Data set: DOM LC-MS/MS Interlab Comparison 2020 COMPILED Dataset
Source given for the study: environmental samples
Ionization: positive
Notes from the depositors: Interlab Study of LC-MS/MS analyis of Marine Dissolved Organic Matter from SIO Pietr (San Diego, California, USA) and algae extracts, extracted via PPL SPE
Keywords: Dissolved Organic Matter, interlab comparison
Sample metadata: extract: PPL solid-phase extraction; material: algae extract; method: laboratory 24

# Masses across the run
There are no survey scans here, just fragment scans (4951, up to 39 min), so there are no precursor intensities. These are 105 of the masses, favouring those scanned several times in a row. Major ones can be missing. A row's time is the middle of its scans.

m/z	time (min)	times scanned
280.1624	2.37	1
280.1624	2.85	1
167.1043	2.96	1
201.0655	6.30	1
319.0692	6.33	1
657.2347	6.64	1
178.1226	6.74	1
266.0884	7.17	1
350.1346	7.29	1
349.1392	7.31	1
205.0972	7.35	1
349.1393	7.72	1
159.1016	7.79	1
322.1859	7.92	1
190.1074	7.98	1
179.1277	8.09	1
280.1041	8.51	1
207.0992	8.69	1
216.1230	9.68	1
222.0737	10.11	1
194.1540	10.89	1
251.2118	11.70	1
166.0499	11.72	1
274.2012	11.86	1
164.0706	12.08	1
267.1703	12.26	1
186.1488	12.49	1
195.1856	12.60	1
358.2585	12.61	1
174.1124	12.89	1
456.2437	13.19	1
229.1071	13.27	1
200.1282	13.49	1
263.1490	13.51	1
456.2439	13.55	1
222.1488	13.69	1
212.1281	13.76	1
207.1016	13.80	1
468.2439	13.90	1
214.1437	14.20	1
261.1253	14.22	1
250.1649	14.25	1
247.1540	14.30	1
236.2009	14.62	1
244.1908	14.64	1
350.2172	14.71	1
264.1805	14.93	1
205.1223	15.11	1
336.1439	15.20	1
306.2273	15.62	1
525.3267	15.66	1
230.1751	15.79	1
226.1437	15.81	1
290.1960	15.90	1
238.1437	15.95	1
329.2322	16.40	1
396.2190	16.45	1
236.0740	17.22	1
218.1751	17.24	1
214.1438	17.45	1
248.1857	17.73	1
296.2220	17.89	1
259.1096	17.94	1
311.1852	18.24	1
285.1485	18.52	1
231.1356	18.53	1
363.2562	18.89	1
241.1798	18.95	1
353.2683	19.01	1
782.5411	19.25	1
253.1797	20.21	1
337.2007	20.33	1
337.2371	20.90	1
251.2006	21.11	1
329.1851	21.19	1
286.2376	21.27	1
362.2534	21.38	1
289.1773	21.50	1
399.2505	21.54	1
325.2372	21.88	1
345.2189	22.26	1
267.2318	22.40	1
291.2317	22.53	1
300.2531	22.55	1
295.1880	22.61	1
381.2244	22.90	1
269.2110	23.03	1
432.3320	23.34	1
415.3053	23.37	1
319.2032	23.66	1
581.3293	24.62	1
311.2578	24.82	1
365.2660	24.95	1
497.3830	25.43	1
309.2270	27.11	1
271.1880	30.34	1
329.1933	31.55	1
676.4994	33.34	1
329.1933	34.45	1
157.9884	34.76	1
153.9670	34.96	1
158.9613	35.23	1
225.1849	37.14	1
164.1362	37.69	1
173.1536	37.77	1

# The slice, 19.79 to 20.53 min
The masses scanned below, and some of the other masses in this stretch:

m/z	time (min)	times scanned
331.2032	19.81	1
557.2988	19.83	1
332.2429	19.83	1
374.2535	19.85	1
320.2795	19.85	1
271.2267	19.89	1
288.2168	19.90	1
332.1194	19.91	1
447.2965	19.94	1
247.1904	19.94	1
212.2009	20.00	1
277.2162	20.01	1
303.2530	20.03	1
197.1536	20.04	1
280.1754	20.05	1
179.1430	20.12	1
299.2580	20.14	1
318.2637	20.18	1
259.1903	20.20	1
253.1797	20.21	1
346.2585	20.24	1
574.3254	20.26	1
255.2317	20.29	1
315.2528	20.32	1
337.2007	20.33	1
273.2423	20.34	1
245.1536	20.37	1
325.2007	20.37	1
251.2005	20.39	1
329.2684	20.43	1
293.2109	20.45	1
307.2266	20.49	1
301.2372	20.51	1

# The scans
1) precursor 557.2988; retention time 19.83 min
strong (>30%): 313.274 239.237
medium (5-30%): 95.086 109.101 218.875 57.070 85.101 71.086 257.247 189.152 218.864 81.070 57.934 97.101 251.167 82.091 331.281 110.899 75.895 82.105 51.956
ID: Assigned ions: 313.274 C19H37O3+, 239.237 C16H31O+, 109.101 C8H13+, 95.086 C7H11+, 85.101 C6H13+, 57.070 C4H9+. A weak lead: SQMG 16:0, C25H48O11S, [M+H]+.

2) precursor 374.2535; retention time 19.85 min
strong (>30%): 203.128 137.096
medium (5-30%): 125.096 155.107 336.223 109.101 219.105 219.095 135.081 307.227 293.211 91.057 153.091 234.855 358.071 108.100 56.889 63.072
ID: Ion C19H36NO6+, likely [M+NH4]+ of C19H32O6; structure open.

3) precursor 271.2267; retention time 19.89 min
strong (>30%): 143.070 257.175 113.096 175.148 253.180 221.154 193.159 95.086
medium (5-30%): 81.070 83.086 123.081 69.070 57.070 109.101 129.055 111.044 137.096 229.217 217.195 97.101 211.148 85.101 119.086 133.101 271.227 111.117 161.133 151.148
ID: Assigned ions: 193.159 C13H21O+, 175.148 C13H19+, 143.070 C7H11O3+, 113.096 C7H13O+, 95.086 C7H11+, 81.070 C6H9+. Composition C16H31O3+; not identified further.

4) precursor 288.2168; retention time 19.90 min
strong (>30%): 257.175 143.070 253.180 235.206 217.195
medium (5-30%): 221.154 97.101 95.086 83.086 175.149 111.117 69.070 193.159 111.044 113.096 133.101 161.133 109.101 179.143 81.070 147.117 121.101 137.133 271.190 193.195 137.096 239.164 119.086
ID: Precursor loses NH3 to 271.190, CH5N to 257.175, H2O + NH3 to 253.180. Peaks explained: 257.175 C14H25O4+, 253.180 C15H25O3+, 221.154 C14H21O2+, 143.070 C7H11O3+, 97.101 C7H13+, 95.086 C7H11+. Ion C15H30NO4+, likely [M+NH4]+ of C15H26O4; structure open.

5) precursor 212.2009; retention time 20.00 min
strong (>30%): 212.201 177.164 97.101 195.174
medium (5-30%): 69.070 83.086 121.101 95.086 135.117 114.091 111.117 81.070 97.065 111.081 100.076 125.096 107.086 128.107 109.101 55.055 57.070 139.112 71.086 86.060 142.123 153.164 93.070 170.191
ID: Assigned ions: 177.164 C13H21+, 97.101 C7H13+. Composition C13H26NO+; not identified further.

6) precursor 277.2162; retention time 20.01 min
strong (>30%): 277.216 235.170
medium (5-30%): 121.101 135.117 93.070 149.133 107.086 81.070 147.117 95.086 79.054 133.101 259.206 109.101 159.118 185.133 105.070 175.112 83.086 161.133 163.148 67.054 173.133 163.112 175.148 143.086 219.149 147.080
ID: Fragment formulas: 235.170 C15H23O2+, 149.133 C11H17+, 135.117 C10H15+, 93.070 C7H9+. Composition C18H29O2+; not identified further.

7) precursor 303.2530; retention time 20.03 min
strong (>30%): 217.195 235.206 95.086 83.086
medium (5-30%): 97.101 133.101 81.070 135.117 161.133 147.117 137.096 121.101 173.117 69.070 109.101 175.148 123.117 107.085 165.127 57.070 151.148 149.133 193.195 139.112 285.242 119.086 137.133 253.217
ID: Assigned ions: 235.206 C16H27O+, 217.195 C16H25+, 95.086 C7H11+. Ion C17H35O4+, likely [M+H]+ of C17H34O4; structure open.
Structure candidates for C17H34O4 [M+H]+, most likely first:
methyl 10,16-dihydroxyhexadecanoate, COC(=O)CCCCCCCCC(O)CCCCCCO: 0.28
methyl 9,16-dihydroxyhexadecanoate, COC(=O)CCCCCCCC(O)CCCCCCCO: 0.14
methyl 7,16-dihydroxyhexadecanoate, COC(=O)CCCCCC(O)CCCCCCCCCO: 0.04
methyl 8,16-dihydroxyhexadecanoate, COC(=O)CCCCCCC(O)CCCCCCCCO: 0.03
none of these: 0.51

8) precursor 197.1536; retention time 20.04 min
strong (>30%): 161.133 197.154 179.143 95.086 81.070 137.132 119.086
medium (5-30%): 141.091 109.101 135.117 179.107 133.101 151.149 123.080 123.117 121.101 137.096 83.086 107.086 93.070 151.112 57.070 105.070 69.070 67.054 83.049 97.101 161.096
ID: Assigned ions: 179.143 C12H19O+, 161.133 C12H17+, 137.132 C10H17+, 119.086 C9H11+, 95.086 C7H11+, 81.070 C6H9+. Composition C12H21O2+; not identified further.

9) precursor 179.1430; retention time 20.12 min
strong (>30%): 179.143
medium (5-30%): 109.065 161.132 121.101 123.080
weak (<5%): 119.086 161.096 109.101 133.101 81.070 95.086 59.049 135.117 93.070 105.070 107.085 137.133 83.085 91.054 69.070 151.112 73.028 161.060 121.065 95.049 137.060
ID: Peaks explained: 161.132 C12H17+, 123.080 C8H11O+, 109.065 C7H9O+. Level 3: related to the [M+H]+ ion of Cashmeran, CC1C(C)(C)C2=C(C(=O)CCC2)C1(C)C, with -C2H4 (-28.0313 Da). Ion C12H19O+, neutral C12H18O. Treat the relationship as a lead only.

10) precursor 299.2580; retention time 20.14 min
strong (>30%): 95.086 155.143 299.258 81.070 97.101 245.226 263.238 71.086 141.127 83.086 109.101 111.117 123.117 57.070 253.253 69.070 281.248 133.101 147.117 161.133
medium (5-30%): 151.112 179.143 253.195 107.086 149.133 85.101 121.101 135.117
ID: Peaks explained: 155.143 C10H19O+, 95.086 C7H11+, 81.070 C6H9+. Composition C18H35O3+; not identified further.

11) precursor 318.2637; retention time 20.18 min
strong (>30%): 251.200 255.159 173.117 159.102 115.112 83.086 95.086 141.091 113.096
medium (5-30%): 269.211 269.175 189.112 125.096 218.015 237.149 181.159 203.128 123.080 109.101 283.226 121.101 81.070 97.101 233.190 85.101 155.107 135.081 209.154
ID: Fragments: 251.200 C16H27O2+, 173.117 C9H17O3+. Ion C17H36NO4+, likely [M+NH4]+ of C17H32O4; structure open.
Structure candidates for C17H32O4 [M+NH4]+, most likely first:
16-methoxy-16-oxohexadecanoic acid, COC(=O)CCCCCCCCCCCCCCC(=O)O: 0.18
none of these: 0.82

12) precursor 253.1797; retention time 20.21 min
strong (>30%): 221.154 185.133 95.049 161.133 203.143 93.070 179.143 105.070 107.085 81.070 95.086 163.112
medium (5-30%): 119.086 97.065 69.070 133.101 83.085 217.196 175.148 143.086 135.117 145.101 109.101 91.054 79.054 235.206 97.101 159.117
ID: Assigned product ions: 221.154 C14H21O2+, 203.143 C14H19O+, 185.133 C14H17+, 161.133 C12H17+, 95.049 C6H7O+, 93.070 C7H9+. Ion C15H25O3+, likely [M+H]+ of C15H24O3; structure open.

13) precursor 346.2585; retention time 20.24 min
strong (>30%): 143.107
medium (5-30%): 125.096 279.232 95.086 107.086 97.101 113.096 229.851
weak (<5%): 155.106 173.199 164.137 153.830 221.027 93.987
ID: Fragment formulas: 143.107 C8H15O2+, 125.096 C8H13O+, 107.086 C8H11+, 95.086 C7H11+. Ion C18H36NO5+, likely [M+NH4]+ of C18H32O5; structure open.

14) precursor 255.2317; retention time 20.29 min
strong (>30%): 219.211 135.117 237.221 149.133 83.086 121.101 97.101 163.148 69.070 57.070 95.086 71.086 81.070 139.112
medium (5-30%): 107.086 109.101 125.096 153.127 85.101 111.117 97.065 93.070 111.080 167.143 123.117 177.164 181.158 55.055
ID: Peaks explained: 219.211 C16H27+, 135.117 C10H15+. Composition C16H31O2+; not identified further.

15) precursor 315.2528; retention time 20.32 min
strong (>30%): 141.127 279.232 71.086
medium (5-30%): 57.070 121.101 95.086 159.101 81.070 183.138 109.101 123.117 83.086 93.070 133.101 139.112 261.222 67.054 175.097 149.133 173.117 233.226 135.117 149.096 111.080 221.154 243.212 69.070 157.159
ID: Fragments: 279.232 C18H31O2+, 159.101 C8H15O3+, 141.127 C9H17O+, 95.086 C7H11+, 71.086 C5H11+, 57.070 C4H9+. Ion C18H35O4+, likely [M+H]+ of C18H34O4; structure open.

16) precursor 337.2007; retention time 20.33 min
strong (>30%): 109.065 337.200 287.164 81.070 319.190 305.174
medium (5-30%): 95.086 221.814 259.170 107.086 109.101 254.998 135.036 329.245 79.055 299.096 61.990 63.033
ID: Assigned product ions: 319.190 C19H27O4+, 287.164 C18H23O3+, 109.065 C7H9O+, 81.070 C6H9+. Composition C19H29O5+; not identified further.

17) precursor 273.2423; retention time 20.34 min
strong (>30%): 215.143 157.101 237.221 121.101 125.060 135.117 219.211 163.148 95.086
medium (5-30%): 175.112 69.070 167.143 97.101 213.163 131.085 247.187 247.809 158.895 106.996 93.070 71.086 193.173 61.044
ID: Precursor loses 2 H2O to 237.221, 3 H2O to 219.211. Peaks explained: 237.221 C16H29O+, 219.211 C16H27+, 135.117 C10H15+. Ion C16H33O3+, likely [M+H]+ of C16H32O3; structure open.

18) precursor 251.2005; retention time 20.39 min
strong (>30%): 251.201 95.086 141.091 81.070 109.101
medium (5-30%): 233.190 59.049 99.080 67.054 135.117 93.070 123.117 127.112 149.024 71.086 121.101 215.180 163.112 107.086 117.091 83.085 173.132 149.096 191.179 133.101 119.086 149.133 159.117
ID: Fragment formulas: 233.190 C16H25O+, 141.091 C8H13O2+, 109.101 C8H13+, 95.086 C7H11+, 81.070 C6H9+, 59.049 C3H7O+. Composition C16H27O2+; not identified further.

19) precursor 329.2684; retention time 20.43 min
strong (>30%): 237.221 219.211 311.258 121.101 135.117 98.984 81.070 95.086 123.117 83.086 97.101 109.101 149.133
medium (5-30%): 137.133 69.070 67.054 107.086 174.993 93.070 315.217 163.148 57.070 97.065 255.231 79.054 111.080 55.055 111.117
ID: Peaks explained: 311.258 C19H35O3+, 237.221 C16H29O+, 219.211 C16H27+, 135.117 C10H15+, 95.086 C7H11+, 81.070 C6H9+. Ion C19H37O4+, likely [M+H]+ of C19H36O4; structure open. Class: Glycerolipids.

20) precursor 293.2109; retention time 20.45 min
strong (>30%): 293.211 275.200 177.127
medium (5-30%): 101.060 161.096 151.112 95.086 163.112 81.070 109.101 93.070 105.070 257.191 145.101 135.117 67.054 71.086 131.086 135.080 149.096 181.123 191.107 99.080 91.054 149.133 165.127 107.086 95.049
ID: Peaks explained: 275.200 C18H27O2+, 177.127 C12H17O+, 161.096 C11H13O+, 151.112 C10H15O+, 101.060 C5H9O2+, 95.086 C7H11+. Composition C18H29O3+; not identified further.

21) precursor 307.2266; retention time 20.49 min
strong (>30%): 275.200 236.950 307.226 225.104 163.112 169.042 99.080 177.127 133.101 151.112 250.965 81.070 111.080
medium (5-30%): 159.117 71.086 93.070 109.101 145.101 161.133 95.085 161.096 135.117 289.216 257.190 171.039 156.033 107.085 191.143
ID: Fragment formulas: 275.200 C18H27O2+, 163.112 C11H15O+. Composition C19H31O3+; not identified further.

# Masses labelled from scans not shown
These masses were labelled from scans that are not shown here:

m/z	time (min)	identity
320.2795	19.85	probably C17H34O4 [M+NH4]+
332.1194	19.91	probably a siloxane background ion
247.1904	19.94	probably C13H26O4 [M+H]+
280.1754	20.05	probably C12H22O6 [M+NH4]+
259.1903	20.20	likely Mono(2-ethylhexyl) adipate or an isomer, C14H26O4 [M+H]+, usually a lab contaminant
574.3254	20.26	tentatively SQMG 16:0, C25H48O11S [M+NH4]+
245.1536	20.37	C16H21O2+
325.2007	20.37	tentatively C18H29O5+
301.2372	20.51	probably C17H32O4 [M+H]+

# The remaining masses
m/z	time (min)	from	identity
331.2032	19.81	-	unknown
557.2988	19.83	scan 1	tentatively SQMG 16:0, C25H48O11S [M+H]+
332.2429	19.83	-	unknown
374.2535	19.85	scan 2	probably C19H32O6 [M+NH4]+
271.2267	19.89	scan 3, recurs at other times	C16H31O3+ (perhaps background, or a peak's tail)
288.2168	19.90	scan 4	probably C15H26O4 [M+NH4]+
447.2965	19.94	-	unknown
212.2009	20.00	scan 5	C13H26NO+
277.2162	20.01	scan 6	C18H29O2+
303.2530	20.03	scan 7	probably C17H34O4 [M+H]+
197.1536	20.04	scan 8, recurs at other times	C12H21O2+ (perhaps background, or a peak's tail)
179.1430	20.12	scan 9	probably C12H18O [M+H]+
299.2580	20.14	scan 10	C18H35O3+
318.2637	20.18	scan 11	probably C17H32O4 [M+NH4]+
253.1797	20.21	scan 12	probably C15H24O3 [M+H]+
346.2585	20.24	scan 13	probably C18H32O5 [M+NH4]+
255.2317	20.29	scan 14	C16H31O2+
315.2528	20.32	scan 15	probably C18H34O4 [M+H]+
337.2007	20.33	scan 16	C19H29O5+
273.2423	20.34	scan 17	probably C16H32O3 [M+H]+
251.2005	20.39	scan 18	C16H27O2+
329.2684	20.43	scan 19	probably C19H36O4 [M+H]+
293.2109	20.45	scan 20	C18H29O3+
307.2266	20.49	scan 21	C19H31O3+